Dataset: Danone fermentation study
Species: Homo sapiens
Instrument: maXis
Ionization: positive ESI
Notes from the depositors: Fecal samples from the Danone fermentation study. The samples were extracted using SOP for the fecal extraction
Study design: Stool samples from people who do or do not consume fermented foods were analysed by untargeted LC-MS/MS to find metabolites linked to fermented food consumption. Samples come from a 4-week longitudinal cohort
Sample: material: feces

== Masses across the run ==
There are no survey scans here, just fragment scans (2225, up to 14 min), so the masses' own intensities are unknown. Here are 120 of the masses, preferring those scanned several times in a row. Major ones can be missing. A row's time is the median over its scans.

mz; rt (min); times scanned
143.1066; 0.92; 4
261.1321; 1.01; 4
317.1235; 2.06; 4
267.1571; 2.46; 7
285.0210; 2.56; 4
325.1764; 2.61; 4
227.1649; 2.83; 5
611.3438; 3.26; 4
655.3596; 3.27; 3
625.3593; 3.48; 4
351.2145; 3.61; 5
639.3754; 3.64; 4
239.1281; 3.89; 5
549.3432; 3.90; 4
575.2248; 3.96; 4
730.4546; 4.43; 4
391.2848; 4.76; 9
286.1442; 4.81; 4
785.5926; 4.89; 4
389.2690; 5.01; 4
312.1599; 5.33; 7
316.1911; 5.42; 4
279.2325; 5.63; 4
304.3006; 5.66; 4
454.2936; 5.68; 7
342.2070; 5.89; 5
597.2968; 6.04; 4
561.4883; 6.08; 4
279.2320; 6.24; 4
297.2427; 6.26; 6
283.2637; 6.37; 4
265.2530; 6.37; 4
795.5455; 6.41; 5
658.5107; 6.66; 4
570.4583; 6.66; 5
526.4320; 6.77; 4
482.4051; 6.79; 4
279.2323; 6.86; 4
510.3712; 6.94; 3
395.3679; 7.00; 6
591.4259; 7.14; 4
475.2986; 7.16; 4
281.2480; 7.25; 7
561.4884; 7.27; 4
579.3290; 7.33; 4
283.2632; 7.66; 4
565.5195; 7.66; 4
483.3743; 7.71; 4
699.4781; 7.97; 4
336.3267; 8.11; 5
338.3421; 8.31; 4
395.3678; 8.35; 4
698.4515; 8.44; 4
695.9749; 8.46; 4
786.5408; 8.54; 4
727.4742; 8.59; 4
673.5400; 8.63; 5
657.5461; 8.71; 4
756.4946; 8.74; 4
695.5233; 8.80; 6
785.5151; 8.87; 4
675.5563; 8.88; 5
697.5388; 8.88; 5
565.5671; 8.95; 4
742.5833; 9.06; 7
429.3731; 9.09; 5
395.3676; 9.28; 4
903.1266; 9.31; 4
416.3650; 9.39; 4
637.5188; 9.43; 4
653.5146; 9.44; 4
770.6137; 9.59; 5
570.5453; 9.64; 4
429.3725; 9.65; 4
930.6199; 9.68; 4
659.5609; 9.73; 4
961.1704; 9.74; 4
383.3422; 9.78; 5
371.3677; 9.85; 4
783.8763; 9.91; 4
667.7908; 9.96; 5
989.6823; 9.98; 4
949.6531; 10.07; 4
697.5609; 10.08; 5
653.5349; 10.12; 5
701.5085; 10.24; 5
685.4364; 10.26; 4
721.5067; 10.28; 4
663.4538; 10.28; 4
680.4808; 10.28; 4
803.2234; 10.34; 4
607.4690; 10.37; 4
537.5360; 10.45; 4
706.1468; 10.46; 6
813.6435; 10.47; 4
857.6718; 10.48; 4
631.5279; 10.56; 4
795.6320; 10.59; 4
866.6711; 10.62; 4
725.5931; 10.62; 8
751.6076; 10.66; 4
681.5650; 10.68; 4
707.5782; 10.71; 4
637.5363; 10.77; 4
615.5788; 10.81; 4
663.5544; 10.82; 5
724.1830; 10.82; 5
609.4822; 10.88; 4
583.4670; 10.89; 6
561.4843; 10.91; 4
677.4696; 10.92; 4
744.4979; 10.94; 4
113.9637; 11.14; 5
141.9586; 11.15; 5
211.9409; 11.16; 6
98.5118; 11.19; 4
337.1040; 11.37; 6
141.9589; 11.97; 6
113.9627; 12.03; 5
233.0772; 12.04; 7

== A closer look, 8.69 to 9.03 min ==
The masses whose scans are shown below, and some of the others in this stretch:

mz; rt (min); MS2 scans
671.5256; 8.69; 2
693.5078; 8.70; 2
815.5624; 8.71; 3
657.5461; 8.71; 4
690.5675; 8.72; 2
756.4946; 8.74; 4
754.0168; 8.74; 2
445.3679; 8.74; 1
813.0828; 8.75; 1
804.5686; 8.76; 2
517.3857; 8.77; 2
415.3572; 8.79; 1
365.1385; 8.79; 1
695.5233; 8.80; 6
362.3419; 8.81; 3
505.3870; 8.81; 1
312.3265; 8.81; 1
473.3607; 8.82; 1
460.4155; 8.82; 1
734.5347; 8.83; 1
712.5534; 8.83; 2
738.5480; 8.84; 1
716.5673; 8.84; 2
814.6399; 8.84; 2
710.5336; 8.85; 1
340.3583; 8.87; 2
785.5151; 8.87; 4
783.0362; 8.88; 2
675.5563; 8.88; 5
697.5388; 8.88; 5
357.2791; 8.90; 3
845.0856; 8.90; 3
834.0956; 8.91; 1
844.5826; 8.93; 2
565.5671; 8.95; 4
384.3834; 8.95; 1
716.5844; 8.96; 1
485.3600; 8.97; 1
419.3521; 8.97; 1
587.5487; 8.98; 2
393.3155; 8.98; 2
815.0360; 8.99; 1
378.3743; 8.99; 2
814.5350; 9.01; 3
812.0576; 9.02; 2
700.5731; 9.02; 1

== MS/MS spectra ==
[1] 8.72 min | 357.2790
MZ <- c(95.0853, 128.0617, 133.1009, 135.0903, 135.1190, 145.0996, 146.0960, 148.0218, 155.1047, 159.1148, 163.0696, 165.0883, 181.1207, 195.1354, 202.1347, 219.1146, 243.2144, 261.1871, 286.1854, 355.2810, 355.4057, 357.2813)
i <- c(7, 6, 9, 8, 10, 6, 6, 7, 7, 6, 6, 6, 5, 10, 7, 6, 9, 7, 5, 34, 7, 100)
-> Ion formula probably C24H37O2+. May be an in-source fragment.

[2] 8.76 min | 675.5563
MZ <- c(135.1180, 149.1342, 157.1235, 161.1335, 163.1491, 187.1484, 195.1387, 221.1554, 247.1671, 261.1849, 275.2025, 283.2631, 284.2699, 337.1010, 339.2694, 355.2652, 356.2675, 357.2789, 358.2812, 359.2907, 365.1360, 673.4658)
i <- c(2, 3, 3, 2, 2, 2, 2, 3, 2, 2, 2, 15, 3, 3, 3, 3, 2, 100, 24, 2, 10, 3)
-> Likely formula C42H74O6 ([M+H]+, ion C42H75O6+). Likely class: Steroids and steroid derivatives.
Candidates for C42H74O6 [M+H]+, with the chance of each:
  CCCCCCC(O)CCCCCCCCCCC(=O)OC1CCC2(C)C(CCC3C2CC(O)C2(C)C(C(C)CCC(=O)O)CCC32)C1 (in silico) (0.08)
  CCCCCCC(O)CCCCCCCCCCC(=O)OC1CCC2(C)C(C1)CC(O)C1C2CCC2(C)C(C(C)CCC(=O)O)CCC12 (in silico) (0.06)
  none of these (0.86)
Fragment ions:
  283.2631: C18H35O2+
  357.2789: C24H37O2+

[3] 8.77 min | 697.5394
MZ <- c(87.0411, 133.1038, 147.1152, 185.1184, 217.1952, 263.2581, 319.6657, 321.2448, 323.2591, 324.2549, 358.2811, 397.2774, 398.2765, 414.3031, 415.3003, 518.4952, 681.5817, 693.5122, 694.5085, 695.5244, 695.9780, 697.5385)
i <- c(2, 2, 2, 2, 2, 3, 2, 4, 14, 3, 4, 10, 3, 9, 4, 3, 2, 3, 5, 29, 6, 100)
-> Comes out with scan 2, and the two masses fit one molecule, C42H74O6, as [M+H]+ there and [M+Na]+ here. So this ion is probably C42H74NaO6+.

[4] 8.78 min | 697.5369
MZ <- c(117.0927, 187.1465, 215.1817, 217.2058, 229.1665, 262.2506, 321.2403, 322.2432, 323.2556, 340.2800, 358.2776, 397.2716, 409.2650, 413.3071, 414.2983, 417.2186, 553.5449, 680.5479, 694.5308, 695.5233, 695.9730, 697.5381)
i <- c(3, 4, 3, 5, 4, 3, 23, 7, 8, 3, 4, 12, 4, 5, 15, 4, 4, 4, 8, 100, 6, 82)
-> Comes out with scan 2, and the two masses fit one molecule, C42H74O6, as [M+H]+ there and [M+Na]+ here. So this ion is probably C42H74NaO6+.

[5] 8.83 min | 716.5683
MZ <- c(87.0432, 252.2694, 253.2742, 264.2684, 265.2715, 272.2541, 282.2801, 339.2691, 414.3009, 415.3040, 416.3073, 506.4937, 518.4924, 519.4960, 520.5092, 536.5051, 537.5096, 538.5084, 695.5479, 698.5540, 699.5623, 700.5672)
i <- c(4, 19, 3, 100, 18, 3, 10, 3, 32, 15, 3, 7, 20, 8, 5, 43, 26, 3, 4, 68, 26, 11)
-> Likely formula C40H77NO9 ([M+H]+, ion C40H78NO9+).

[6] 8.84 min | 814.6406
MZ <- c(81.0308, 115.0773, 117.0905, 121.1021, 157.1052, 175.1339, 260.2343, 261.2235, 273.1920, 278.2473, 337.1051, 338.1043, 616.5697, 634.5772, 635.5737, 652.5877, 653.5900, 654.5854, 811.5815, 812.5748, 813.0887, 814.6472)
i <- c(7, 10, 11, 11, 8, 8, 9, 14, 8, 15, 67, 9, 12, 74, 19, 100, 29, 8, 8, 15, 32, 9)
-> Probably HexCer 40:2;O4, C46H87NO10, as [M+H]+.
Fragment ions:
  117.0905: C6H13O2+
  121.1021: C9H13+
  175.1339: C9H19O3+
  278.2473: C18H32NO+
  634.5772: C40H76NO4+ loss of C6H12O6
  652.5877: C40H78NO5+ loss of C6H10O5
  814.6472: C46H88NO10+ (precursor)

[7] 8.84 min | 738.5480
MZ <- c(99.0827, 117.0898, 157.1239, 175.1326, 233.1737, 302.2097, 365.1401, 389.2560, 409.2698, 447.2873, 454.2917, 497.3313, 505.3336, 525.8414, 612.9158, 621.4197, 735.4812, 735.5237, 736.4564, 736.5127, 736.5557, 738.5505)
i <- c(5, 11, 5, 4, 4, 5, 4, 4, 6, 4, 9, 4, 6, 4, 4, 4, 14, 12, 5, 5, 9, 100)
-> Comes out with scan 5, and together they fit one molecule, C40H77NO9, as [M+H]+ there and [M+Na]+ here. So this ion is probably C40H77NNaO9+.

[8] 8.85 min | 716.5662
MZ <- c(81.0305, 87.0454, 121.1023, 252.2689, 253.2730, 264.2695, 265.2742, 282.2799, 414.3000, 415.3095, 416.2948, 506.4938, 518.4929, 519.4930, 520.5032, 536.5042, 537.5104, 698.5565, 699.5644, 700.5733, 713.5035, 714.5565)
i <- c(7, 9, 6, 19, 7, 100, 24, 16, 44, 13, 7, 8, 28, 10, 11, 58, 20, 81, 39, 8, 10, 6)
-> Probably HexCer 34:1;O3, C40H77NO9, as [M+H]+.
Fragment ions:
  121.1023: C9H13+
  252.2689: C17H34N+
  264.2695: C18H34N+
  282.2799: C18H36NO+
  506.4938: C33H64NO2+
  518.4929: C34H64NO2+ loss of C6H14O7
  519.4930: C38H63+
  536.5042: C34H66NO3+ loss of C6H12O6
  698.5565: C40H76NO8+ loss of H2O

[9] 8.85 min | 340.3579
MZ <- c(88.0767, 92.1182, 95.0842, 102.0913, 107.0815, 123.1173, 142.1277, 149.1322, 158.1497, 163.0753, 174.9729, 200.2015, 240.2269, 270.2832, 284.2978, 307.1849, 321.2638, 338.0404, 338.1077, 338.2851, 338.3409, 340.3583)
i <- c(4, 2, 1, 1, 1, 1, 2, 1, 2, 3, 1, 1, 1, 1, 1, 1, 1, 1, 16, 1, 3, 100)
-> By mass alone: 123.1173 C9H15+, 107.0815 C3H11N2O2+, 102.0913 C5H12NO+. No formula scored well. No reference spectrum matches.

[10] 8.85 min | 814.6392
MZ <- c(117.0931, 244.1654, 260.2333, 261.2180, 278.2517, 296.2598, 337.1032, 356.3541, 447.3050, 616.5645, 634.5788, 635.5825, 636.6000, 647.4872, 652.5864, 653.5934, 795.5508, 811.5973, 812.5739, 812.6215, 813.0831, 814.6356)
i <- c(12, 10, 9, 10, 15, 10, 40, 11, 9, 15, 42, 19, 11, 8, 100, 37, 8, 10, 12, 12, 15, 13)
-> Probably HexCer 40:2;O4, C46H87NO10, as [M+H]+.

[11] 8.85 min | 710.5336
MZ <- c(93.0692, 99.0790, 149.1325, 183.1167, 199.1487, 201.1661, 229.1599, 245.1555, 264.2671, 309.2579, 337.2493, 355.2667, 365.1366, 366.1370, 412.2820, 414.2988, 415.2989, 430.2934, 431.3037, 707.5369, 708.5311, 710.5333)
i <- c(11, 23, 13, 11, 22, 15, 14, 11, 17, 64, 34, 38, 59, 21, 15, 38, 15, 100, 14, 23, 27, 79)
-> Ion formula probably C44H72NO6+. A better scan would help confirm this.

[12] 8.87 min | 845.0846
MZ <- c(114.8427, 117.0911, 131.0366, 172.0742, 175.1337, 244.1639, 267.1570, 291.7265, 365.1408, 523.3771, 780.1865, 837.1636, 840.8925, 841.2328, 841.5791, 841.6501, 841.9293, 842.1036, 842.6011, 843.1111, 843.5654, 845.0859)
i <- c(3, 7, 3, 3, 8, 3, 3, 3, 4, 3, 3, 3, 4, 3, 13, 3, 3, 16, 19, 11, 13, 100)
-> By mass alone: 117.0911 C6H13O2+. No formula scored well. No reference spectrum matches.

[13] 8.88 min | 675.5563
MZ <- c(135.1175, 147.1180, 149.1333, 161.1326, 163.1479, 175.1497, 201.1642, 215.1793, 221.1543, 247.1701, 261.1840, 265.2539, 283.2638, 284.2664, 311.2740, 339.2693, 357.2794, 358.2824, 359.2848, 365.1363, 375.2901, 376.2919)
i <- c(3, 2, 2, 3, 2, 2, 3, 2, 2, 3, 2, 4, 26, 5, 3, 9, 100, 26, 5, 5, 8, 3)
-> Likely formula C42H74O6 ([M+H]+, ion C42H75O6+). Likely class: Steroids and steroid derivatives.
Candidates for C42H74O6 [M+H]+, with the chance of each:
  CCCCCCC(O)CCCCCCCCCCC(=O)OC1CCC2(C)C(CCC3C2CC(O)C2(C)C(C(C)CCC(=O)O)CCC32)C1 (in silico) (0.08)
  CCCCCCC(O)CCCCCCCCCCC(=O)OC1CCC2(C)C(C1)CC(O)C1C2CCC2(C)C(C(C)CCC(=O)O)CCC12 (in silico) (0.06)
  none of these (0.86)
Fragment ions:
  283.2638: C18H35O2+
  339.2693: C24H35O+
  357.2794: C24H37O2+
  375.2901: C24H39O3+

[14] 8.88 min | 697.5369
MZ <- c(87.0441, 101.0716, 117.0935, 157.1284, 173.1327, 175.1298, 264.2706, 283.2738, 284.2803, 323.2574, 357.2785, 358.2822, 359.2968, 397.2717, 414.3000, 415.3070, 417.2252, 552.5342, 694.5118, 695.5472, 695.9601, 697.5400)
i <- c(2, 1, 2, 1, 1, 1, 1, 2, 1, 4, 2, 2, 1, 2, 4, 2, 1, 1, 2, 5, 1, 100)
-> Comes out with scan 2, and the two masses fit one molecule, C42H74O6, as [M+H]+ there and [M+Na]+ here. That would make the ion C42H74NaO6+.

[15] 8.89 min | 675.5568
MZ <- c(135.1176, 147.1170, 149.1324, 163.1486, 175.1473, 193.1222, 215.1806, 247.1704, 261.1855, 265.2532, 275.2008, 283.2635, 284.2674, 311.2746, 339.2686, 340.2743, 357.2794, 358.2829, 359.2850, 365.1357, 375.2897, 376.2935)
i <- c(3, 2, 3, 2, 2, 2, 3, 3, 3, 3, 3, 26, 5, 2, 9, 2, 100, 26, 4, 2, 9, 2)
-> Likely formula C42H74O6 ([M+H]+, ion C42H75O6+). Likely class: Steroids and steroid derivatives.
Candidates for C42H74O6 [M+H]+, with the chance of each:
  CCCCCCC(O)CCCCCCCCCCC(=O)OC1CCC2(C)C(CCC3C2CC(O)C2(C)C(C(C)CCC(=O)O)CCC32)C1 (in silico) (0.08)
  CCCCCCC(O)CCCCCCCCCCC(=O)OC1CCC2(C)C(C1)CC(O)C1C2CCC2(C)C(C(C)CCC(=O)O)CCC12 (in silico) (0.06)
  none of these (0.86)
Fragment ions:
  283.2635: C18H35O2+
  339.2686: C24H35O+
  357.2794: C24H37O2+
  375.2897: C24H39O3+

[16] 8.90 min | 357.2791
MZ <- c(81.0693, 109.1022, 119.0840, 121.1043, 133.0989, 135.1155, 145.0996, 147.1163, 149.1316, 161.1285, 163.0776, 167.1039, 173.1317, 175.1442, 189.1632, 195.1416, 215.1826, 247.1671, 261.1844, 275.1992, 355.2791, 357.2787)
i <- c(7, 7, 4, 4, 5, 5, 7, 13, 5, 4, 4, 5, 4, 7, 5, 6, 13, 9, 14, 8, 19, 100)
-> Ion formula C24H37O2+; adduct and structure open. May be an in-source fragment.

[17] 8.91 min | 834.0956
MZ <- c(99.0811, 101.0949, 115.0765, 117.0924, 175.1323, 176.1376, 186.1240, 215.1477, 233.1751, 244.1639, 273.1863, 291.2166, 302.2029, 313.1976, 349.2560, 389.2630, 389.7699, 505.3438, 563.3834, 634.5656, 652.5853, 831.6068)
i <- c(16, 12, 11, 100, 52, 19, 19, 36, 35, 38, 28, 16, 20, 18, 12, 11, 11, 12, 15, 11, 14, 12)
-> By mass alone: 99.0811 C6H11O+. No formula scored well. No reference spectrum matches.

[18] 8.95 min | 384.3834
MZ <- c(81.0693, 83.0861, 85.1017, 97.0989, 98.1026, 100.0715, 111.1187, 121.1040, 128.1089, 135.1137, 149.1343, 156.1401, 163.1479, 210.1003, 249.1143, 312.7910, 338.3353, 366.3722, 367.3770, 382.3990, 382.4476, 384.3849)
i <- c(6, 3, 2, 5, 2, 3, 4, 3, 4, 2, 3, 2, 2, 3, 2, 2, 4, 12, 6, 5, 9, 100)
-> Ion formula C24H50NO2+; adduct and structure open.

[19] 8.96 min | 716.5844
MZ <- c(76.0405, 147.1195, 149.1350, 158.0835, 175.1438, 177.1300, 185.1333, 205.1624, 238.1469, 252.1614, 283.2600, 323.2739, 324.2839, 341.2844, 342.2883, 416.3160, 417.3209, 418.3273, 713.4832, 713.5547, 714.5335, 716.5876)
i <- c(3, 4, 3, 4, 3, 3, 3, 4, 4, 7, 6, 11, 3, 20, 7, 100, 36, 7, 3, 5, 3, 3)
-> Ion formula probably C44H78NO6+. A better scan would help confirm this.
Fragment ions:
  323.2739: C24H35+
  341.2844: C24H37O+
  416.3160: C26H42NO3+
  716.5876: C44H78NO6+ (precursor)

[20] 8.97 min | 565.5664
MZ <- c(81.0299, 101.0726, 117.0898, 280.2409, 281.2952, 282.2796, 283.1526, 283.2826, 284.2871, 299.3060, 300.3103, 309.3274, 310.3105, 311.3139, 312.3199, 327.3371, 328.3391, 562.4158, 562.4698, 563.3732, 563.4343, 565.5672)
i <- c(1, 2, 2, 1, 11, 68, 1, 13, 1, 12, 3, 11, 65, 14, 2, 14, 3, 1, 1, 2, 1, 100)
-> [M+H]+ of C36H72N2O2; probably N-[2-(hexadecanoylamino)ethyl]octadecanamide, CCCCCCCCCCCCCCCCCC(=O)NCCNC(=O)CCCCCCCCCCCCCCC or a near isomer. Likely class: Fatty Acyls.
Fragment ions:
  281.2952: C18H37N2+
  282.2796: C18H36NO+
  299.3060: C18H39N2O+
  309.3274: C20H41N2+
  310.3105: C20H40NO+
  327.3371: C20H43N2O+
  565.5672: C36H73N2O2+ (precursor)

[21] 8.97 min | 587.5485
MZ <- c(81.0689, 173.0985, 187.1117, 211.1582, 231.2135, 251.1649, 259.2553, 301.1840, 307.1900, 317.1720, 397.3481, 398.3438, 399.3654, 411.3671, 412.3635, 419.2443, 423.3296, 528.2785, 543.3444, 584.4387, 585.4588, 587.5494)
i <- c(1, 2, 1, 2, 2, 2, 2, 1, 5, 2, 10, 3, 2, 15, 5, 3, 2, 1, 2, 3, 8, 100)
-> Comes out with scan 20, and the two masses fit one molecule, C36H72N2O2, as [M+H]+ there and [M+Na]+ here. So this ion is probably C36H72N2NaO2+.

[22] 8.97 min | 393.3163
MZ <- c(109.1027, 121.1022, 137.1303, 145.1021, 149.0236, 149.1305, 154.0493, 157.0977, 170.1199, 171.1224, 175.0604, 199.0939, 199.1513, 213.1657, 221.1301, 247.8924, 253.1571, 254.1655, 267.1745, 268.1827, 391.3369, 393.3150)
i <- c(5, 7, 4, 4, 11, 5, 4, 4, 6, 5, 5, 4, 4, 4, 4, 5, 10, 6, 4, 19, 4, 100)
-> Ion formula probably C28H41O+. A better scan would help confirm this.

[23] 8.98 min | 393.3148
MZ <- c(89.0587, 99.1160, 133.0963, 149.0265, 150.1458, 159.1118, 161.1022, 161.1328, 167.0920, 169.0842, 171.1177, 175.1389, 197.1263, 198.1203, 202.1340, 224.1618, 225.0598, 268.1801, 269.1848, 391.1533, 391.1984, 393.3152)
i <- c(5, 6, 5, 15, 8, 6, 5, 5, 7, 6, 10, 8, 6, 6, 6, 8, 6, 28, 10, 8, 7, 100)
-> Ion formula probably C28H41O+. A better scan would help confirm this.

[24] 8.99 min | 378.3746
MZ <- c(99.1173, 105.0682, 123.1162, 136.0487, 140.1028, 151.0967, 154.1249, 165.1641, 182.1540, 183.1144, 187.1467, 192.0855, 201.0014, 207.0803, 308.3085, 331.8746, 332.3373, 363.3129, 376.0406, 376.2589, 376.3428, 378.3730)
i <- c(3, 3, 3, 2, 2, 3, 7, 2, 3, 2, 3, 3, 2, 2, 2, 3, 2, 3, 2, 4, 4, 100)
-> By mass alone: 165.1641 C12H21+, 151.0967 C6H15O4+, 99.1173 C7H15+. No formula scored well. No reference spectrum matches.

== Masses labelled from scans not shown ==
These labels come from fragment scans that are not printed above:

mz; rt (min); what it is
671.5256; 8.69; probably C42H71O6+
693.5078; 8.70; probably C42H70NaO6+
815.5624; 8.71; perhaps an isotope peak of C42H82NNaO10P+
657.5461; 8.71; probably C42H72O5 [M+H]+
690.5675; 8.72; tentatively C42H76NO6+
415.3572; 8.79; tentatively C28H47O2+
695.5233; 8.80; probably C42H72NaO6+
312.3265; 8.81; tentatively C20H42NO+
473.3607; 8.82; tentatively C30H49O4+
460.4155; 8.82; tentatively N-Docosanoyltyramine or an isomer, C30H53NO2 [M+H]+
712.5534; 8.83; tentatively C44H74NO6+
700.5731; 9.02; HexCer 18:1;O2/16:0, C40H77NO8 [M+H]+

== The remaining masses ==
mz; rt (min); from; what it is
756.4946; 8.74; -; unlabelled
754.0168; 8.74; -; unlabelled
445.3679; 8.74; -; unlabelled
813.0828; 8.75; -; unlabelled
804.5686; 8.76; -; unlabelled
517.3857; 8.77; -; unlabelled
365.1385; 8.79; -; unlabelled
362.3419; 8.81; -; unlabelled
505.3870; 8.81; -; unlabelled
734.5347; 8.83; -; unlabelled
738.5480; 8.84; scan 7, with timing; probably [M+Na]+ of the molecule that gives 716.5673 (likely HexCer 34:1;O3)
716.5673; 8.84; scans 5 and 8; likely HexCer 34:1;O3, C40H77NO9 [M+H]+
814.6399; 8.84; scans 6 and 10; likely HexCer 40:2;O4, C46H87NO10 [M+H]+
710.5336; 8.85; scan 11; tentatively C44H72NO6+
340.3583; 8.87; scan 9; unlabelled
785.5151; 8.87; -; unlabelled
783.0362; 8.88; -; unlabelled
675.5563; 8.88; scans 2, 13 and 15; probably C42H74O6 [M+H]+
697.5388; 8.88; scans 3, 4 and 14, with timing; probably [M+Na]+ of the molecule that gives 675.5563 (C42H74O6)
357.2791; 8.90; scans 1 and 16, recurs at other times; tentatively C24H37O2+ (perhaps background, or a peak's tail)
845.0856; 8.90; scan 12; unlabelled
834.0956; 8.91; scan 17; unlabelled
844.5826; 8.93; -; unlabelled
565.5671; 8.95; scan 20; likely N-[2-(hexadecanoylamino)ethyl]octadecanamide or an isomer, C36H72N2O2 [M+H]+, usually a lab contaminant
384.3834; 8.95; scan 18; probably C24H50NO2+
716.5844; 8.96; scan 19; tentatively C44H78NO6+
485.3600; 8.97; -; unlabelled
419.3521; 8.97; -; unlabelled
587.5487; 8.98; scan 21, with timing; probably [M+Na]+ of the molecule that gives 565.5671 (likely N-[2-(hexadecanoylamino)ethyl]octadecanamide or an isomer), usually a lab contaminant
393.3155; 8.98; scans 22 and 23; tentatively C28H41O+
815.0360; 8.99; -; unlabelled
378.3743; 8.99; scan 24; unlabelled
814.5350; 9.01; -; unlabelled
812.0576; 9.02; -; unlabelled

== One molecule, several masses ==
- At 8.84 min, 2 masses probably come from one molecule, likely HexCer 34:1;O3 (C40H77NO9): 716.5673 [M+H]+ and 738.5480 [M+Na]+.
- At 8.88 min, 2 masses probably come from one molecule, C42H74O6: 675.5563 [M+H]+ and 697.5388 [M+Na]+.
- At 8.95 min, 2 masses probably come from one molecule, likely N-[2-(hexadecanoylamino)ethyl]octadecanamide or an isomer (C36H72N2O2), usually a lab contaminant: 565.5671 [M+H]+ and 587.5487 [M+Na]+.